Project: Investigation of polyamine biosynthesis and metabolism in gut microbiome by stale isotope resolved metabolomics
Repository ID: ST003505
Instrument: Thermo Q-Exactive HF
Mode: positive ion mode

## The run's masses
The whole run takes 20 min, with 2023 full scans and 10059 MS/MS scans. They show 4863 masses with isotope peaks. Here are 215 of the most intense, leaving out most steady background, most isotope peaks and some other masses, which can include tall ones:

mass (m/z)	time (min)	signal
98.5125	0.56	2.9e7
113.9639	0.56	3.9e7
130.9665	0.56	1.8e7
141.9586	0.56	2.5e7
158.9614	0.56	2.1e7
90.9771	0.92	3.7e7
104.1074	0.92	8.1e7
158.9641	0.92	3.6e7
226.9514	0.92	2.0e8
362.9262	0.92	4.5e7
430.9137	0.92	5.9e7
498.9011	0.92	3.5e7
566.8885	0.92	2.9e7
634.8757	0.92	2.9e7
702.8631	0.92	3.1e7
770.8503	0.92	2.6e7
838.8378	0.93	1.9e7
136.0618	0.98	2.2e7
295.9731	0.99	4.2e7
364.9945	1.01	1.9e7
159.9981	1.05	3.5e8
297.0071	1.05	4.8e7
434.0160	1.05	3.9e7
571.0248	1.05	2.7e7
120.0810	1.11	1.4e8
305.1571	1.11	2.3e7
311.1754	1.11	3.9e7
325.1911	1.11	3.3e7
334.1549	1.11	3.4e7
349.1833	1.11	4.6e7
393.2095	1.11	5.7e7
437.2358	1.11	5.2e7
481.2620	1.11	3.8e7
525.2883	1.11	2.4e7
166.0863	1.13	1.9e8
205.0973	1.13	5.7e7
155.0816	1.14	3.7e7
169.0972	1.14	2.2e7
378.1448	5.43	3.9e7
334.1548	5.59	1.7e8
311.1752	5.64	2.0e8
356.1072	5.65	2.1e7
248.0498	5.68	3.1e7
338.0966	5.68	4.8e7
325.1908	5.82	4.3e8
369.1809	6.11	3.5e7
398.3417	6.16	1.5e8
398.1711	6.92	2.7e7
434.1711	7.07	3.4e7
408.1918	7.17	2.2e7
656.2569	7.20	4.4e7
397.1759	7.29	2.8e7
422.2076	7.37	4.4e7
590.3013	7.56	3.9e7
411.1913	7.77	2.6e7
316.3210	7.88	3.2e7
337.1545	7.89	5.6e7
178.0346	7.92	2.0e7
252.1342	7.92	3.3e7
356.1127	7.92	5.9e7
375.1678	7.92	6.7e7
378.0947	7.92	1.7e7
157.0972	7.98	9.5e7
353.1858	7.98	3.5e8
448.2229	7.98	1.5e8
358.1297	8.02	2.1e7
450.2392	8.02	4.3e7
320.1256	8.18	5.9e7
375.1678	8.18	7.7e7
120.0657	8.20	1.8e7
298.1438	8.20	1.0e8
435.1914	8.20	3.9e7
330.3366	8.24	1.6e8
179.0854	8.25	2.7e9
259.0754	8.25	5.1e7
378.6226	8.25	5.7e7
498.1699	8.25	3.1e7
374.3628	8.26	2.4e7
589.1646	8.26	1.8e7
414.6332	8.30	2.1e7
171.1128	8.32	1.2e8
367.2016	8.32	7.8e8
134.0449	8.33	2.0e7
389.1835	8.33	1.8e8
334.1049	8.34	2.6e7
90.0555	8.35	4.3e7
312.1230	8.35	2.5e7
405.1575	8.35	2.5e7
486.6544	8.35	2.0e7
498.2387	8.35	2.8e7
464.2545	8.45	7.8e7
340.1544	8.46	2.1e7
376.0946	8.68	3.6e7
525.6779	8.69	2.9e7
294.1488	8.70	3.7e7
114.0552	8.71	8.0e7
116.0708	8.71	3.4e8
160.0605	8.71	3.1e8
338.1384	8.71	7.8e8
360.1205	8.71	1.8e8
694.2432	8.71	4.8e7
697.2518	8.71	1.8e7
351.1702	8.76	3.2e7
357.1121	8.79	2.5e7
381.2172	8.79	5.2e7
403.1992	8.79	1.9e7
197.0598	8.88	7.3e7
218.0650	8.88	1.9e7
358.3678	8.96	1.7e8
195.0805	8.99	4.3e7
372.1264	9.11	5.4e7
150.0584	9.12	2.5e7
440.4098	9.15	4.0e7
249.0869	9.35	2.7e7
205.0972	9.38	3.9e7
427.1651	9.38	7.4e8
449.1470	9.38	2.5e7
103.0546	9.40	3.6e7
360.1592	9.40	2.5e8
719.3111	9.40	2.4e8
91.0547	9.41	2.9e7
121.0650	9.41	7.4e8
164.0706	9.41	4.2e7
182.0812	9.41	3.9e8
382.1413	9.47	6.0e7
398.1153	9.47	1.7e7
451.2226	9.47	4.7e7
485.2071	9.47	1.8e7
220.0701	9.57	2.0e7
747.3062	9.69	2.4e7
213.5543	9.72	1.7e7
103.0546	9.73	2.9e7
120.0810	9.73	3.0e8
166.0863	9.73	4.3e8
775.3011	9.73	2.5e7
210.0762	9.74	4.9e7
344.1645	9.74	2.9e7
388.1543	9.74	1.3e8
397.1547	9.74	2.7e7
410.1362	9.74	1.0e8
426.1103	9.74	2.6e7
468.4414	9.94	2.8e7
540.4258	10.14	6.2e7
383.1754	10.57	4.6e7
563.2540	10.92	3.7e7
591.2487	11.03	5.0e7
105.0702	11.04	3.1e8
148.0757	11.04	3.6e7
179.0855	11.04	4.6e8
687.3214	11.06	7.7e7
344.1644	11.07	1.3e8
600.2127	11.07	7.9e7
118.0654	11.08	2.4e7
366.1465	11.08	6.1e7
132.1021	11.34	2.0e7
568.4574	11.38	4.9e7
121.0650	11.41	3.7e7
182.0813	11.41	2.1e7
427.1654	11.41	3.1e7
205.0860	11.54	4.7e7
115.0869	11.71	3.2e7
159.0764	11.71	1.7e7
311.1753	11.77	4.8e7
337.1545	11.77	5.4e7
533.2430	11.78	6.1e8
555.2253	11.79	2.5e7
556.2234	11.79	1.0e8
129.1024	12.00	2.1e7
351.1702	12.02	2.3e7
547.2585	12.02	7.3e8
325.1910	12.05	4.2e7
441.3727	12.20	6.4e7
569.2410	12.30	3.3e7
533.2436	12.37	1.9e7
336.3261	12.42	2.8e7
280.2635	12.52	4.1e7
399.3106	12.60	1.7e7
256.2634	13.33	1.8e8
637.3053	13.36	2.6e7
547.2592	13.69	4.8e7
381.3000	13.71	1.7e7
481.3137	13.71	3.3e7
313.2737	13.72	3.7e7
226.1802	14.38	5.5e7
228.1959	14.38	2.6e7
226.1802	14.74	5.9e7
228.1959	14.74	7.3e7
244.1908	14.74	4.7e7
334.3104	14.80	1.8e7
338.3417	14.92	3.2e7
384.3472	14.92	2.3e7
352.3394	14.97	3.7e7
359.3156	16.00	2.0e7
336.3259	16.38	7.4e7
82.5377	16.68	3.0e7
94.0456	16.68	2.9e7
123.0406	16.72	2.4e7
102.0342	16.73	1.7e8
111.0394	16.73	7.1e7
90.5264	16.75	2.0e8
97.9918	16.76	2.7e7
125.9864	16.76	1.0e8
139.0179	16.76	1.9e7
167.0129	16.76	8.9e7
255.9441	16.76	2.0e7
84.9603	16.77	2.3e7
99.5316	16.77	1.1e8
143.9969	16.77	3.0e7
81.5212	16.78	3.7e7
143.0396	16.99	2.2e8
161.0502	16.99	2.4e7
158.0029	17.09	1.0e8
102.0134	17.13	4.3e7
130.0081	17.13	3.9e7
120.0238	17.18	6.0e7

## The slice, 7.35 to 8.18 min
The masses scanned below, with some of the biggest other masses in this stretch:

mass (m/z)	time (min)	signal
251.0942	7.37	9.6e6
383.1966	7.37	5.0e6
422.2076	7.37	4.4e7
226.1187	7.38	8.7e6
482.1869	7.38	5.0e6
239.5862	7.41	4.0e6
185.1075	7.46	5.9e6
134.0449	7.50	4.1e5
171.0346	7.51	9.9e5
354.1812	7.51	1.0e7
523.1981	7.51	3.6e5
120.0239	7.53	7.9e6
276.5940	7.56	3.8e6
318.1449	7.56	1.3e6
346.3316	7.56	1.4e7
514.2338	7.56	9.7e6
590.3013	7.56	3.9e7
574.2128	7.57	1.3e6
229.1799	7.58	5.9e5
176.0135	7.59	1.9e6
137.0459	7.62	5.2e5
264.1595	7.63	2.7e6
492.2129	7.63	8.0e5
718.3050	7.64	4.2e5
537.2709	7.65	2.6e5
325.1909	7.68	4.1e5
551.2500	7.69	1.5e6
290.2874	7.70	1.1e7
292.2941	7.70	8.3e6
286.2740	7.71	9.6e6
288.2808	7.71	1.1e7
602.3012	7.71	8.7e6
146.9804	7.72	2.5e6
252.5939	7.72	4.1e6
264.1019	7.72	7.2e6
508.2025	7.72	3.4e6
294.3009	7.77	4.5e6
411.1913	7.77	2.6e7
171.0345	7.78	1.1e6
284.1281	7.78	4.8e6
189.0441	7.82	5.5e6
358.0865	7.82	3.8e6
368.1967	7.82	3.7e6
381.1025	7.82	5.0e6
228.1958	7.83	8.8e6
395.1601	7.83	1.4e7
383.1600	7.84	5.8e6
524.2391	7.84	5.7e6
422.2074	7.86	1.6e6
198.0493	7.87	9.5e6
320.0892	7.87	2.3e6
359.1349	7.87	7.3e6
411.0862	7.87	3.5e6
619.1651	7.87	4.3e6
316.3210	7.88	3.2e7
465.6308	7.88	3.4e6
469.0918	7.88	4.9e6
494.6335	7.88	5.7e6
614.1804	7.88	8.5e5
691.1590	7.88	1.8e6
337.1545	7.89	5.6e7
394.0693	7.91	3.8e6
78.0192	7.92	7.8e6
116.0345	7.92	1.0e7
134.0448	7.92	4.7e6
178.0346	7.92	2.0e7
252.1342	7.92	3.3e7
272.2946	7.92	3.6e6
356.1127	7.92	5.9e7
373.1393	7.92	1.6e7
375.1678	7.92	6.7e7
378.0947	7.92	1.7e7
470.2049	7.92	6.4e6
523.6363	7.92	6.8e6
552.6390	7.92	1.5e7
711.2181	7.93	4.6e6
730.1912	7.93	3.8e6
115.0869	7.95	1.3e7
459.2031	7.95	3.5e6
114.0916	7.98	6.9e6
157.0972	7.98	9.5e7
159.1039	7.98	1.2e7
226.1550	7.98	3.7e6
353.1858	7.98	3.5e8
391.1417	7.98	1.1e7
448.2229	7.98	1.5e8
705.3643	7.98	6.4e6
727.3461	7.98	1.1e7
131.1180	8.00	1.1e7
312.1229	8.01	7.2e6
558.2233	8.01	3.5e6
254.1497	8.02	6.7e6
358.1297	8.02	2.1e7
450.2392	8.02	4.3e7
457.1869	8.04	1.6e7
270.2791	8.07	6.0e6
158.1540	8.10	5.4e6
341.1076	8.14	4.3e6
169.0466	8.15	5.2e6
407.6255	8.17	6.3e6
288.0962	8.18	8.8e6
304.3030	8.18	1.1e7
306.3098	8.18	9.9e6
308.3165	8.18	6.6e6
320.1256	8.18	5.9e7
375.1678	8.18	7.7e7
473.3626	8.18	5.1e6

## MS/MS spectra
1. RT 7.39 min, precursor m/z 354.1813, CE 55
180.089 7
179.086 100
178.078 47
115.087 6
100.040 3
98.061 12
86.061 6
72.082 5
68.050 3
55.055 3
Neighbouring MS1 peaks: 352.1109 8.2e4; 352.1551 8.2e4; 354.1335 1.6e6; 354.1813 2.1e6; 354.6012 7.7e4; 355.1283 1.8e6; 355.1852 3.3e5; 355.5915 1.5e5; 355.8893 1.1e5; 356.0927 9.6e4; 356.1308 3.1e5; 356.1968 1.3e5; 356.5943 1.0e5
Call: Best ion formula, uncertain: C20H24N3O3+.
Ranked candidates: 9H-fluoren-9-ylmethyl N-(4-isocyanatobutyl)carbamate, O=C=NCCCCNC(=O)OCC1c2ccccc2-c2ccccc21 as [M+NH4]+ 12%; NC(=O)NCCCCNC(=O)OCC1c2ccccc2-c2ccccc21 as [M+H]+ (in silico) 7%; other 81%

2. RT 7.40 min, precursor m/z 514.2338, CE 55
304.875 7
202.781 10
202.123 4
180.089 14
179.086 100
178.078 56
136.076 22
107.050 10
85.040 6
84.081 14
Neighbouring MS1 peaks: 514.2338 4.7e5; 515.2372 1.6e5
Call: Small ions: 136.076 C8H10NO+, 107.050 C7H7O+, 85.040 C3H5N2O+, 84.081 C5H10N+. Commonly read as 136.076 (tyrosine immonium), though other structures fit. Formula: undetermined. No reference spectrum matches.

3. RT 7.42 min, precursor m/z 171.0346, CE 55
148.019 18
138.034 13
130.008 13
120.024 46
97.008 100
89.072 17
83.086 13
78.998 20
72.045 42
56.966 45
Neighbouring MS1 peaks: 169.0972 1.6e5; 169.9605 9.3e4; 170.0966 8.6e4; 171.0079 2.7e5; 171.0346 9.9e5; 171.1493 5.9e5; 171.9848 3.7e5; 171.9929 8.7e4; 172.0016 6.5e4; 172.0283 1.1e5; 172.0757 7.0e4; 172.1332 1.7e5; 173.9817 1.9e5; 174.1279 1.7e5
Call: Formula: undetermined. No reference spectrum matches.

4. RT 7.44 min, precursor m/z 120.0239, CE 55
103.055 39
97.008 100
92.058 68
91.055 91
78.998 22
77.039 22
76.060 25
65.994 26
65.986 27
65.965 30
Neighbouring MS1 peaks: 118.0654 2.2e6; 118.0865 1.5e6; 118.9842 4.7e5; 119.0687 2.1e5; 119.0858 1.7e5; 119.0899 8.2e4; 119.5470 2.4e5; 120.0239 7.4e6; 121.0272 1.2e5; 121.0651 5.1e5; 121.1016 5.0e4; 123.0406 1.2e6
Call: Formula: undetermined. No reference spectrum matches.

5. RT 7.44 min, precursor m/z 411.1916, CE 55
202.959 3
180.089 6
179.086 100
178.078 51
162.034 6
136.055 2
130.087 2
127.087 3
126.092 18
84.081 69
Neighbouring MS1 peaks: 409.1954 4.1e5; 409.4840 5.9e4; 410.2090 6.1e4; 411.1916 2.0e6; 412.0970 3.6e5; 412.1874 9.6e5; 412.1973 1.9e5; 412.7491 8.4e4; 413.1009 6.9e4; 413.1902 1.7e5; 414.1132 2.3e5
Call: Likely formula C23H26N2O5 ([M+H]+, ion C23H27N2O5+). Class: Fluorenes.
Ranked candidates for C23H26N2O5 [M+H]+: CC(=O)NCCCCC(NC(=O)OCC1c2ccccc2-c2ccccc21)C(=O)O 26%; CC(=O)NC(CCCCNC(=O)OCC1c2ccccc2-c2ccccc21)C(=O)O (in silico) 9%; other 65%

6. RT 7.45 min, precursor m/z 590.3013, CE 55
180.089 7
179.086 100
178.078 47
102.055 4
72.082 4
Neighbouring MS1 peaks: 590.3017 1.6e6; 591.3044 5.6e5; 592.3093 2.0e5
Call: Best ion formula, uncertain: C37H40N3O4+.
Ranked candidates for C37H39N3O4 [M+H]+: CN(CCCNC(=O)OCC1c2ccccc2-c2ccccc21)CCCNC(=O)OCC1c2ccccc2-c2ccccc21 (in silico) 9%; O=C(NCCCCNCCCNC(=O)OCC1c2ccccc2-c2ccccc21)OCC1c2ccccc2-c2ccccc21 (in silico) 5%; NCCCNCCCCN(C(=O)OCC1c2ccccc2-c2ccccc21)C(=O)OCC1c2ccccc2-c2ccccc21 3%; other 83%

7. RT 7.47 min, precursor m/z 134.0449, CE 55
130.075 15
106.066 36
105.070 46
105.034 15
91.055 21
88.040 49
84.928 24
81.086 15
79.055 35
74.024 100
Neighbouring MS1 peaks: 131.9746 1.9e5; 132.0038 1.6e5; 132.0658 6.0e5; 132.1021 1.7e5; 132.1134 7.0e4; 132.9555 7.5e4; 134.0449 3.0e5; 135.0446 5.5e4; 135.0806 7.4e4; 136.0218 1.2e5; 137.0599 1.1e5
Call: Mass differences fit CH2O2 to 88.040, C2H4O2 to 74.024. Likely Aspartic acid, NC(CC(=O)O)C(=O)O (C4H7NO4, [M+H]+). Much of the strong signal is not assigned to this ion.

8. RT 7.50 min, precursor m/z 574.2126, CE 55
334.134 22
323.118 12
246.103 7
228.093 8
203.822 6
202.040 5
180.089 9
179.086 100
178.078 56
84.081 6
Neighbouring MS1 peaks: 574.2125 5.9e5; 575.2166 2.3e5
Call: Small ions: 84.081 C5H10N+. Tentative formulas, best first: C29H38NO7P2+ 0.12. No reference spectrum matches.

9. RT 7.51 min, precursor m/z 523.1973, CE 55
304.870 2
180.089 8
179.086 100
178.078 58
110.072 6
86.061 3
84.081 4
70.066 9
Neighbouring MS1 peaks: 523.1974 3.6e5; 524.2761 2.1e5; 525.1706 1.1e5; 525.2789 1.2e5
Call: Small ions: 110.072 C5H8N3+, 70.066 C4H8N+. Formula: undetermined. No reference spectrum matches.

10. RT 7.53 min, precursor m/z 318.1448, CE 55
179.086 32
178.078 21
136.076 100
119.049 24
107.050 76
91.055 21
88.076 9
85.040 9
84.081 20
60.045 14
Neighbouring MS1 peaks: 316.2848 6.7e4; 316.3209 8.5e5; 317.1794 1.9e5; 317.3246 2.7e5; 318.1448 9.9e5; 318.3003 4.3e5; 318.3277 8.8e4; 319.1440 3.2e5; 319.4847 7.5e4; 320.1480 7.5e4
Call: Best ion formula, uncertain: C16H20N3O4+.

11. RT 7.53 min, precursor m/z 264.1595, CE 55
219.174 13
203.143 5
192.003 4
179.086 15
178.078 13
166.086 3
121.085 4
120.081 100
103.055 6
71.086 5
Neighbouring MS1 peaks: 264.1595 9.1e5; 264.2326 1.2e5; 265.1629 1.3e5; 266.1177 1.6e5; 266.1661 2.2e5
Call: Tentatively 2-(4-methylpentanoylamino)-3-phenylpropanoic acid, CC(C)CCC(=O)NC(Cc1ccccc1)C(=O)O or a related isomer (C15H21NO3, [M+H]+).

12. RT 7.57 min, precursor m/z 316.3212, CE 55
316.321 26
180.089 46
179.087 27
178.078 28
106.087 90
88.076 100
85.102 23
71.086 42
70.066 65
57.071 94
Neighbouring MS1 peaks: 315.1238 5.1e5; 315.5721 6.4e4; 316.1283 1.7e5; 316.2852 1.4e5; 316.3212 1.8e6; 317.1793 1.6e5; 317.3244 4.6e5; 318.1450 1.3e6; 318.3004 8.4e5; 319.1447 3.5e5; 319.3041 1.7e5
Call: Composition C19H42NO2+; not identified further.

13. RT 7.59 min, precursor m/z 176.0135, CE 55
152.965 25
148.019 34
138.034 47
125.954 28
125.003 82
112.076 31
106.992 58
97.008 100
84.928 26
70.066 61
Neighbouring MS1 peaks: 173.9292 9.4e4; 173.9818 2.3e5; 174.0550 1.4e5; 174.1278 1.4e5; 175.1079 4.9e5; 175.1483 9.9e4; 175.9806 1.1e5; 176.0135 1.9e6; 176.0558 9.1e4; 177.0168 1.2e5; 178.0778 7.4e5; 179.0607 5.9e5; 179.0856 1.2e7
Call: Mass differences fit CO to 148.019. Formula: undetermined. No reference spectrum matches.

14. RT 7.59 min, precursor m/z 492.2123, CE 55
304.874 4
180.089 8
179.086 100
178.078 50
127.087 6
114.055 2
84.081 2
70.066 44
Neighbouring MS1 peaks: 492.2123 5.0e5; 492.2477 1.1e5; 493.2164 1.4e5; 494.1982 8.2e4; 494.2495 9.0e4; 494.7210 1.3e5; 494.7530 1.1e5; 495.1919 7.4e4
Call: Likely formula C27H29N3O6 ([M+H]+, ion C27H30N3O6+).
Ranked candidates for C27H29N3O6 [M+H]+: O=C(NCC(=O)N1CCCC1C(=O)N1CCCC1C(=O)O)OCC1c2ccccc2-c2ccccc21 (in silico) 10%; other 90%

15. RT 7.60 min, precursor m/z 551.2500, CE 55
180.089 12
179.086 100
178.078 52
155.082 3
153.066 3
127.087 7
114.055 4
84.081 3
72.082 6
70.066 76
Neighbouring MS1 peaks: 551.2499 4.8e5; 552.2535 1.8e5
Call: Composition C29H35N4O7+; not identified further.

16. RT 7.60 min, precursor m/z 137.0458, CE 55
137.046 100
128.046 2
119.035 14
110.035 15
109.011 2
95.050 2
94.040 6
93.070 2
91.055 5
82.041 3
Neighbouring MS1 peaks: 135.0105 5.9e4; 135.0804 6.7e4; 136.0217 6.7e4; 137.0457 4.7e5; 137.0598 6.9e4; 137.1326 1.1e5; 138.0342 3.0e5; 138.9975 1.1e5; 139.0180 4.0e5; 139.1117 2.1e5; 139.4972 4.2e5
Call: Mass differences fit H2O to 119.035, HCN to 110.035, HNCO to 94.040. [M+H]+ of C5H4N4O; probably Hypoxanthine, Oc1ncnc2nc[nH]c12 or a near isomer.
Ranked candidates for C5H4N4O [M+H]+: Hypoxanthine, Oc1ncnc2nc[nH]c12 44%; other 56%

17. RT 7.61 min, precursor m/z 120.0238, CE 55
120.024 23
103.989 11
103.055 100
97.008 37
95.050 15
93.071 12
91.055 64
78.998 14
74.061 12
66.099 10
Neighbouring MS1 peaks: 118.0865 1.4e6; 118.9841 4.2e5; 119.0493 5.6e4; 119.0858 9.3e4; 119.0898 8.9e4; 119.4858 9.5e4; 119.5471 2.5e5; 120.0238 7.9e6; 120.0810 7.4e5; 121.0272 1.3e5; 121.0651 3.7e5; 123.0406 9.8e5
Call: Formula: undetermined. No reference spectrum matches.

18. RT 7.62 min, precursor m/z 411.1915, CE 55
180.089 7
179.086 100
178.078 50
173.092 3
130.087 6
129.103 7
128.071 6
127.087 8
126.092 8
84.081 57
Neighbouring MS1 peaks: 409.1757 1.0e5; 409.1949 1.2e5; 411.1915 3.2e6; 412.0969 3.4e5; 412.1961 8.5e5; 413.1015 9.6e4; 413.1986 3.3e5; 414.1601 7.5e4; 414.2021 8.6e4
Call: Likely formula C23H26N2O5 ([M+H]+, ion C23H27N2O5+).
Ranked candidates for C23H26N2O5 [M+H]+: CC(=O)NCCCCC(NC(=O)OCC1c2ccccc2-c2ccccc21)C(=O)O 26%; CC(=O)NC(CCCCNC(=O)OCC1c2ccccc2-c2ccccc21)C(=O)O (in silico) 9%; other 65%

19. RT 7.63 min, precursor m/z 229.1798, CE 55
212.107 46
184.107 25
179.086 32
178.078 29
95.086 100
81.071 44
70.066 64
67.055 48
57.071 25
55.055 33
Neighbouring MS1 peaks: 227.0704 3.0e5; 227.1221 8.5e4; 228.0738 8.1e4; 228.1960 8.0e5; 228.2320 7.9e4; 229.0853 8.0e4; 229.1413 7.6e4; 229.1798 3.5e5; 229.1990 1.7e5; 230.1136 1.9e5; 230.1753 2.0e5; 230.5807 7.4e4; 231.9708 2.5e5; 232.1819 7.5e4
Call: Small ions: 95.086 C7H11+, 81.071 C6H9+. Formula: undetermined. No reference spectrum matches.

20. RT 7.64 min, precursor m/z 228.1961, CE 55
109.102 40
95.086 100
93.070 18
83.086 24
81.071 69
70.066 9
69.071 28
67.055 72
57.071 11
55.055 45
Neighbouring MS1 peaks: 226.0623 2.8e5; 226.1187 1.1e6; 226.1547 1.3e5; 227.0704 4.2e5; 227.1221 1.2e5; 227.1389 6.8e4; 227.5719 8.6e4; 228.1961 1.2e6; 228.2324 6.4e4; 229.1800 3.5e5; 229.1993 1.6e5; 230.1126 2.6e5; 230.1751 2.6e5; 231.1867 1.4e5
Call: Composition C13H26NO2+; not identified further.

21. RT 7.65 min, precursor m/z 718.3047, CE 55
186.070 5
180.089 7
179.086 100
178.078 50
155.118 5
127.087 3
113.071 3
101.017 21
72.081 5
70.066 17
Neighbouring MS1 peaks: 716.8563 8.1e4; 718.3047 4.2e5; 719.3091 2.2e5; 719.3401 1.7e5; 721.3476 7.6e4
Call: Small ions: 72.081 C4H10N+, 70.066 C4H8N+. Commonly read as 70.066 (proline immonium), though other structures fit. Formula: undetermined. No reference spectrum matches.

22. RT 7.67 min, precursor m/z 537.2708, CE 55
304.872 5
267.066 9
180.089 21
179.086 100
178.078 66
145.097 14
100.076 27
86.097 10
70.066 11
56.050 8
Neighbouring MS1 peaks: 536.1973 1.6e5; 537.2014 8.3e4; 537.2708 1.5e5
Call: Small ions: 145.097 C6H13N2O2+, 100.076 C5H10NO+, 86.097 C5H12N+. Tentative formulas, best first: C29H37N4O6+ 0.11. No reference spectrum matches.

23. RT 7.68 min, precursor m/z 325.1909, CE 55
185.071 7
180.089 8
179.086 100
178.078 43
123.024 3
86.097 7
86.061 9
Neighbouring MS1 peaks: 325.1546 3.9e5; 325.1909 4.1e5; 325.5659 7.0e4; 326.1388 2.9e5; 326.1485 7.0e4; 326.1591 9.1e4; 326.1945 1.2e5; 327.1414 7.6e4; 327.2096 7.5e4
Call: Composition C20H25N2O2+; not identified further.

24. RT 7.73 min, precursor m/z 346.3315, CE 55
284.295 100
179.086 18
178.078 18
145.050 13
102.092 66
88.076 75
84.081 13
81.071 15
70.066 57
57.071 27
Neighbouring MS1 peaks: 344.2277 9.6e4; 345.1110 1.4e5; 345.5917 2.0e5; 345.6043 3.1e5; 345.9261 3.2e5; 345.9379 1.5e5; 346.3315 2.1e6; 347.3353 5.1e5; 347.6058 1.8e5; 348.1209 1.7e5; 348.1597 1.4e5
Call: Composition C20H44NO3+; not identified further.
Ranked candidates for C20H43NO3 [M+H]+: 2-[2-(2-hydroxyethoxy)ethyl-tetradecylamino]ethanol, CCCCCCCCCCCCCCN(CCO)CCOCCO 53%; other 47%

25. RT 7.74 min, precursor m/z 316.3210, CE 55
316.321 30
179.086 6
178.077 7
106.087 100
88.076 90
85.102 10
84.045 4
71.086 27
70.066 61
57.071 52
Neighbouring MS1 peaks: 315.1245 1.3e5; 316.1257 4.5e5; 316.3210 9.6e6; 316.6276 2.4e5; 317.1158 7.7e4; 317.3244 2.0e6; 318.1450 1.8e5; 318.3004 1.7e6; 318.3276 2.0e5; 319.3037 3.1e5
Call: Composition C19H42NO2+; not identified further.

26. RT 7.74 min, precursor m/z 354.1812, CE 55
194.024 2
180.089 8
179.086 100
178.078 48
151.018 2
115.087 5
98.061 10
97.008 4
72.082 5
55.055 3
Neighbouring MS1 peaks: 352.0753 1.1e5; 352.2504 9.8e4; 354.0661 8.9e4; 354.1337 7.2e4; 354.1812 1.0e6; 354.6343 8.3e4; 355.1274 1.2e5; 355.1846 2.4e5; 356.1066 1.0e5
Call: Best ion formula, uncertain: C20H24N3O3+.
Ranked candidates: 9H-fluoren-9-ylmethyl N-(4-isocyanatobutyl)carbamate, O=C=NCCCCNC(=O)OCC1c2ccccc2-c2ccccc21 as [M+NH4]+ 12%; NC(=O)NCCCCNC(=O)OCC1c2ccccc2-c2ccccc21 as [M+H]+ (in silico) 7%; other 81%

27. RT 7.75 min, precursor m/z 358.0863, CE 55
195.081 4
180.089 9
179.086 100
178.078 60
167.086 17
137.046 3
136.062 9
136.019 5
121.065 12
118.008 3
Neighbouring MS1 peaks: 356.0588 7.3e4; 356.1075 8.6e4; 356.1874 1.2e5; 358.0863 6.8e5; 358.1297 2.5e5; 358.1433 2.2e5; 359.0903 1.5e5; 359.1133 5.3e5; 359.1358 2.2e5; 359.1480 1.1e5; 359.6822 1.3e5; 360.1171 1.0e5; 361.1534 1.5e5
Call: Small ions: 136.062 C5H6N5+, 121.065 C8H9O+. Formula: undetermined. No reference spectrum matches.

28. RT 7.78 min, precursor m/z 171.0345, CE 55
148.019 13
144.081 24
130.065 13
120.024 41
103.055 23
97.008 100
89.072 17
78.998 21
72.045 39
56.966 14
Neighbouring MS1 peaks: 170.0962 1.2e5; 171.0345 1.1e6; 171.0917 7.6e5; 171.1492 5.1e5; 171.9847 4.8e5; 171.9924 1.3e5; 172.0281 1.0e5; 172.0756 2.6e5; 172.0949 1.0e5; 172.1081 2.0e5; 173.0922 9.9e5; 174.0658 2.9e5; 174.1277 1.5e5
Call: Formula: undetermined. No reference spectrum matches. The spectrum may be mixed.

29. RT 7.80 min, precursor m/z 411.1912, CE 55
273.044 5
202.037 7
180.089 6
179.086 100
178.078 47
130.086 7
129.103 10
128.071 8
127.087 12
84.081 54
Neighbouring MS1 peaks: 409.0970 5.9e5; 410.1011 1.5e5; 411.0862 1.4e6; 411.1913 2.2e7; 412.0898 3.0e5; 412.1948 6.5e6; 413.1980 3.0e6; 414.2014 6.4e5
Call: Likely formula C23H26N2O5 ([M+H]+, ion C23H27N2O5+). Class: Fluorenes.
Ranked candidates for C23H26N2O5 [M+H]+: CC(=O)NCCCCC(NC(=O)OCC1c2ccccc2-c2ccccc21)C(=O)O 26%; CC(=O)NC(CCCCNC(=O)OCC1c2ccccc2-c2ccccc21)C(=O)O (in silico) 9%; other 65%

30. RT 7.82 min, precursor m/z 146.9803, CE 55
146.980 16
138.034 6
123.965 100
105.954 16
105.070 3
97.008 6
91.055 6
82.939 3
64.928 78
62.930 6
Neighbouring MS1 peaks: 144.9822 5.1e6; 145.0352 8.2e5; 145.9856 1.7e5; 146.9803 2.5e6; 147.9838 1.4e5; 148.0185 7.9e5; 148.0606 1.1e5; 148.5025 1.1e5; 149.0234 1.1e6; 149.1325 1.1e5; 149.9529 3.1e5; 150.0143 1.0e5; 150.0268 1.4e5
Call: Reads as inorganic or metal-containing ion.

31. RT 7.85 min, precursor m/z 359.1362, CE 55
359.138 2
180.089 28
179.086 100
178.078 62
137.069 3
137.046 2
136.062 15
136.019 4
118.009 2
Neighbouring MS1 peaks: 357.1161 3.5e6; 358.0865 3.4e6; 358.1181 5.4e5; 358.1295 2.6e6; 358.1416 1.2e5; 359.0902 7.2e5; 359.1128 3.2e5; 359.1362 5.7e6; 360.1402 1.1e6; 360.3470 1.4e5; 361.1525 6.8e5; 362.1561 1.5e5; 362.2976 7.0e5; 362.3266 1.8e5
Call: Likely formula C20H20N2O3 ([M+Na]+, ion C20H20N2NaO3+). Another ion of the same compound would help confirm this.

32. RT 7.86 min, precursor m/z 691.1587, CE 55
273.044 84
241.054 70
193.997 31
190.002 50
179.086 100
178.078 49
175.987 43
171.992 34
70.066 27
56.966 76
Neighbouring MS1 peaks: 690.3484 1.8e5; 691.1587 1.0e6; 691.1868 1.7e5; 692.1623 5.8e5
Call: Small ions: 70.066 C4H8N+. Commonly read as 70.066 (proline immonium), though other structures fit. Formula: undetermined. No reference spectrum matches.

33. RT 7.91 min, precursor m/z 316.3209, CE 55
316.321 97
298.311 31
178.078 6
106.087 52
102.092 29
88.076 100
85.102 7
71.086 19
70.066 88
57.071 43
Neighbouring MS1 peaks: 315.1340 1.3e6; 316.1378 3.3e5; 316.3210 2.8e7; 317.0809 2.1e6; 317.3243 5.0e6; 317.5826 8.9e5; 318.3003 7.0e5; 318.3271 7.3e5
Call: Composition C19H42NO2+; not identified further.

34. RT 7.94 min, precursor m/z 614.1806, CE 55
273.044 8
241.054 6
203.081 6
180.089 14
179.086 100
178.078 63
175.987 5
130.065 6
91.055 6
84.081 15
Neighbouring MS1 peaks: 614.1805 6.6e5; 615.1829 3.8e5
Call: Level 4: C30H24FN7O7 | [M+H]+.

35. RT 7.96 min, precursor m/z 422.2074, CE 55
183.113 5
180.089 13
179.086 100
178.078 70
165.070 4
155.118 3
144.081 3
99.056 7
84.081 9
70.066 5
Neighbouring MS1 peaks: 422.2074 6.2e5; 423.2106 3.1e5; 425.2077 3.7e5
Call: Best ion formula, uncertain: C24H28N3O4+. Another ion of the same compound would help confirm this.

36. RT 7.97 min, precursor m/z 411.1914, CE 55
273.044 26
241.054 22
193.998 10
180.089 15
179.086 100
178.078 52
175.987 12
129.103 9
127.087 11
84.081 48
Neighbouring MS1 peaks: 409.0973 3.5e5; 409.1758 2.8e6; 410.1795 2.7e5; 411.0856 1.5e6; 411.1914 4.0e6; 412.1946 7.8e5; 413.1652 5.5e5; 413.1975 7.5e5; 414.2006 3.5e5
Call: Likely formula C23H26N2O5 ([M+H]+, ion C23H27N2O5+).
Ranked candidates for C23H26N2O5 [M+H]+: CC(=O)NCCCCC(NC(=O)OCC1c2ccccc2-c2ccccc21)C(=O)O 26%; CC(=O)NC(CCCCNC(=O)OCC1c2ccccc2-c2ccccc21)C(=O)O (in silico) 9%; other 65%

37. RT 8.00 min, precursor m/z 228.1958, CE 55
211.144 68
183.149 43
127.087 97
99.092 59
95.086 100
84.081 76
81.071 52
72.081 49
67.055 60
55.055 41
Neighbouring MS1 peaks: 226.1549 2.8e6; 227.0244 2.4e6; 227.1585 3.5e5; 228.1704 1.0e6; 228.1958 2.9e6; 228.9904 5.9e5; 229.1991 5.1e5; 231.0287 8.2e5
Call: Composition C13H26NO2+; not identified further.

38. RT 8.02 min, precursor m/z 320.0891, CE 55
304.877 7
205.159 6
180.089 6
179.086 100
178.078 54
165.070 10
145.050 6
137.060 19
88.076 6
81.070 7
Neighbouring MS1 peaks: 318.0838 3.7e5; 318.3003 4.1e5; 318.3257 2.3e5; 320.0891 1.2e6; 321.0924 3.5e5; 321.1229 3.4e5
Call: Likely formula C17H15NO4 ([M+Na]+, ion C17H15NNaO4+). Another ion of the same compound would help confirm this.

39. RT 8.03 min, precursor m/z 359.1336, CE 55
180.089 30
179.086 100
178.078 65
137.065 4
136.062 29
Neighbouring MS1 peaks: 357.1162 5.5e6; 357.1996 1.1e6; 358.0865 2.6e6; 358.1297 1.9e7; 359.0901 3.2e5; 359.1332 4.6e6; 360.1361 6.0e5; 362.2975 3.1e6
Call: Likely formula C20H15N5O2 ([M+H]+, ion C20H16N5O2+). What was isolated is the M+1 isotope of that ion.

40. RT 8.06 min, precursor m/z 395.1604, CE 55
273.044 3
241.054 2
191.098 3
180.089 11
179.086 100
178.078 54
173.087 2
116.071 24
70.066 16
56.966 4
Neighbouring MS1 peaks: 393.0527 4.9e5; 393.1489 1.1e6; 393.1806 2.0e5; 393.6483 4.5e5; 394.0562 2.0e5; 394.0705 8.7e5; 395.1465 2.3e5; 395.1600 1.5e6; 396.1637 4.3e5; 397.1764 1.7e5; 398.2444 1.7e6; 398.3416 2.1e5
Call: Tentatively O=C(NCC(=O)N1CCCC1C(=O)O)OCC1c2ccccc2-c2ccccc21 or a related isomer (C22H22N2O5, [M+H]+).

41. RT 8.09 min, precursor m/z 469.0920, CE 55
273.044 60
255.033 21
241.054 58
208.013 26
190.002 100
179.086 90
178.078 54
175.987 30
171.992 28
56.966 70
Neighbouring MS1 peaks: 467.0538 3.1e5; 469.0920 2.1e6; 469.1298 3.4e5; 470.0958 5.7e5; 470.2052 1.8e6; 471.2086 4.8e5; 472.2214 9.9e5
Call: Probably not a sample metabolite as such: calcium adduct ion, CaC15H27NO11S+.

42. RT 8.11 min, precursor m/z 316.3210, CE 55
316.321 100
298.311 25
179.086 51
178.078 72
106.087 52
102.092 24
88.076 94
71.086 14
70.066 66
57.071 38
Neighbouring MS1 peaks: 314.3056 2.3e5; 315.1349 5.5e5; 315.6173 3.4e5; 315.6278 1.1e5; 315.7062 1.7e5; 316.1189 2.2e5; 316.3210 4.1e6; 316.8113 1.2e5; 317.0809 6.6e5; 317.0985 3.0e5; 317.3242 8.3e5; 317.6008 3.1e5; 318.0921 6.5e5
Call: Composition C19H42NO2+; not identified further.

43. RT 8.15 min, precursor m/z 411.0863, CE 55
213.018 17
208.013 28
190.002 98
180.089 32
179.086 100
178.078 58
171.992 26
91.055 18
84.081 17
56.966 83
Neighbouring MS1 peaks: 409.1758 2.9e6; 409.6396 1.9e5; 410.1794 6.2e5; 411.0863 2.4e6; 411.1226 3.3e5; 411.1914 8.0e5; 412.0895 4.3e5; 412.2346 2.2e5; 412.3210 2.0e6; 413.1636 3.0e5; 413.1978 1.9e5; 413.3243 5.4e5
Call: Small ions: 91.055 C7H7+, 84.081 C5H10N+. Commonly read as 91.055 (benzyl or tropylium), 84.081 (lysine or pipecolate immonium), though other structures fit. Formula: undetermined. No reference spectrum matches.

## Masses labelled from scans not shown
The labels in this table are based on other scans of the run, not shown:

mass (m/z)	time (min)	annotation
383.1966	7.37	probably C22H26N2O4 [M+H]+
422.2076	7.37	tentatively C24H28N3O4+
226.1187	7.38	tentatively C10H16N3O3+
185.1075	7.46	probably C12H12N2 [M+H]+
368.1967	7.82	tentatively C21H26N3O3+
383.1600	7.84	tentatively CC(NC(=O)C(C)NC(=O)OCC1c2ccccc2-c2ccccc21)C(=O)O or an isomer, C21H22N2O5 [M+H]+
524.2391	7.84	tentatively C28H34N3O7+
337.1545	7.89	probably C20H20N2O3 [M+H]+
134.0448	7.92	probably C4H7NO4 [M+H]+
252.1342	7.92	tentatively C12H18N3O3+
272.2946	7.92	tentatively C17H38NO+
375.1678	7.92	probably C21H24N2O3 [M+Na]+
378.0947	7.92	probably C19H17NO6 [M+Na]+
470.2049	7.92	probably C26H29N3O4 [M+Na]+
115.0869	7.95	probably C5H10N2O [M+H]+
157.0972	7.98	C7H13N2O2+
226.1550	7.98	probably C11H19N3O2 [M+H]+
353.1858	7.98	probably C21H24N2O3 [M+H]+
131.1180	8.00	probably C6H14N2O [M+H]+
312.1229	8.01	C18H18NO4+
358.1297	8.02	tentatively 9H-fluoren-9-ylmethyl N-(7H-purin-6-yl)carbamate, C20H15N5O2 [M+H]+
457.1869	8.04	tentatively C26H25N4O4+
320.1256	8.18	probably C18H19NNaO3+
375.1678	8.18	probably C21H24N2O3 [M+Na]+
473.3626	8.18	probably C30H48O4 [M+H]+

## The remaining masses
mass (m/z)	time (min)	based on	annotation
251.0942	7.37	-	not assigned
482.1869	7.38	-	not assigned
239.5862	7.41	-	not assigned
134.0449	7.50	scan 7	likely Aspartic acid, C4H7NO4 [M+H]+ (the spectrum may be mixed)
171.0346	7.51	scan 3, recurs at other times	not assigned (perhaps background, or a peak's tail)
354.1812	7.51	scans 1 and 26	tentatively C20H24N3O3+
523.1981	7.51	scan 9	not assigned
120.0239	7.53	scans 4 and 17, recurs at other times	not assigned (perhaps background, or a peak's tail)
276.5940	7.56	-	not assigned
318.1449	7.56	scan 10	tentatively C16H20N3O4+
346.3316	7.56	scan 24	C20H44NO3+
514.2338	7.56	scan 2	not assigned
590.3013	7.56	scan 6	tentatively C37H40N3O4+
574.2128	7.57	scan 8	not assigned
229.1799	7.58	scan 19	not assigned
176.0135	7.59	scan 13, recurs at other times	not assigned (perhaps background, or a peak's tail)
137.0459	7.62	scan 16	likely Hypoxanthine or an isomer, C5H4N4O [M+H]+
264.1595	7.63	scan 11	tentatively 2-(4-methylpentanoylamino)-3-phenylpropanoic acid or an isomer, C15H21NO3 [M+H]+
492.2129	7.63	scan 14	probably C27H29N3O6 [M+H]+
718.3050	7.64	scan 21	not assigned
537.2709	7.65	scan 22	not assigned
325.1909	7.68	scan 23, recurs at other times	C20H25N2O2+ (perhaps background, or a peak's tail)
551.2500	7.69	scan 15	C29H35N4O7+
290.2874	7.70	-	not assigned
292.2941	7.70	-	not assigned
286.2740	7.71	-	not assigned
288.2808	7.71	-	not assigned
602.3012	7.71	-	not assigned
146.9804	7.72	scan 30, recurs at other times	probably an inorganic or metal-containing ion (perhaps background, or a peak's tail)
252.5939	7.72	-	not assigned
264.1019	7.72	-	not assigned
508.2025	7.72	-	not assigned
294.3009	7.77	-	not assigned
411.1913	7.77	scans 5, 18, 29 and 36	probably C23H26N2O5 [M+H]+
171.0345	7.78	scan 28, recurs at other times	not assigned (perhaps background, or a peak's tail)
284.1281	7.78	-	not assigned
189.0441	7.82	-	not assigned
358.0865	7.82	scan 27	not assigned
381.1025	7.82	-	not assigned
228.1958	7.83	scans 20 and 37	C13H26NO2+
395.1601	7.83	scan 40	tentatively O=C(NCC(=O)N1CCCC1C(=O)O)OCC1c2ccccc2-c2ccccc21 or an isomer, C22H22N2O5 [M+H]+
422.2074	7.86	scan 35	tentatively C24H28N3O4+
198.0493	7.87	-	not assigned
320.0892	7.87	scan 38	probably C17H15NO4 [M+Na]+
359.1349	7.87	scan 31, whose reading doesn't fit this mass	not assigned
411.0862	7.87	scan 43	not assigned
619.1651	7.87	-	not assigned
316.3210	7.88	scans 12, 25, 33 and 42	C19H42NO2+
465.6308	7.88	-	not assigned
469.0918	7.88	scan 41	probably a calcium adduct ion
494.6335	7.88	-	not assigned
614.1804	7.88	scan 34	probably C30H24FN7O7 [M+H]+
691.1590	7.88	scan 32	not assigned
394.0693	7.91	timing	probably [M+K]+ of the molecule that gives 378.0947 (C19H17NO6)
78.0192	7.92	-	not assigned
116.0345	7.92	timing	probably [M+H-H2O]+ of the molecule that gives 134.0448 (C4H7NO4)
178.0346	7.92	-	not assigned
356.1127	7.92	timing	probably [M+H]+ of the molecule that gives 378.0947 (C19H17NO6)
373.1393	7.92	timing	probably [M+NH4]+ of the molecule that gives 378.0947 (C19H17NO6)
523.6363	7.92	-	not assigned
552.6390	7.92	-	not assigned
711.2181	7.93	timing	probably [2M+H]+ of the molecule that gives 378.0947 (C19H17NO6)
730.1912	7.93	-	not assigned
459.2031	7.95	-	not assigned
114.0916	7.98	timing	probably [M+H-NH3]+ of the molecule that gives 131.1180 (C6H14N2O)
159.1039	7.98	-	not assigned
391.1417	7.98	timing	probably [M+K]+ of the molecule that gives 353.1858 (C21H24N2O3)
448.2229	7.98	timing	probably [M+H]+ of the molecule that gives 470.2049 (C26H29N3O4)
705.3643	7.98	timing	probably [2M+H]+ of the molecule that gives 353.1858 (C21H24N2O3)
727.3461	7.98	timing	probably [2M+Na]+ of the molecule that gives 353.1858 (C21H24N2O3)
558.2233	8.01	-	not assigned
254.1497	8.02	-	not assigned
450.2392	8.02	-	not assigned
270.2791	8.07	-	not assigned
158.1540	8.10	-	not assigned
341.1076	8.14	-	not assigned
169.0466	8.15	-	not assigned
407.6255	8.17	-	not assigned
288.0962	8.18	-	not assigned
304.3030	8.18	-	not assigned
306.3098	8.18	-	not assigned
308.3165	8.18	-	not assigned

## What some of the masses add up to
- At 7.92 min, 5 masses probably come from one molecule, C19H17NO6: 378.0947 [M+Na]+, 356.1127 [M+H]+, 373.1393 [M+NH4]+, 394.0693 [M+K]+ and 711.2181 [2M+H]+.
- At 7.92 min, 2 masses probably come from one molecule, C26H29N3O4: 470.2049 [M+Na]+ and 448.2229 [M+H]+.
- At 7.92 min, 2 masses probably come from one molecule, C4H7NO4: 134.0448 [M+H]+ and 116.0345 [M+H-H2O]+.
- At 7.98 min, 4 masses probably come from one molecule, C21H24N2O3: 353.1858 [M+H]+, 391.1417 [M+K]+, 705.3643 [2M+H]+ and 727.3461 [2M+Na]+.
- At 8.00 min, 2 masses probably come from one molecule, C6H14N2O: 131.1180 [M+H]+ and 114.0916 [M+H-NH3]+.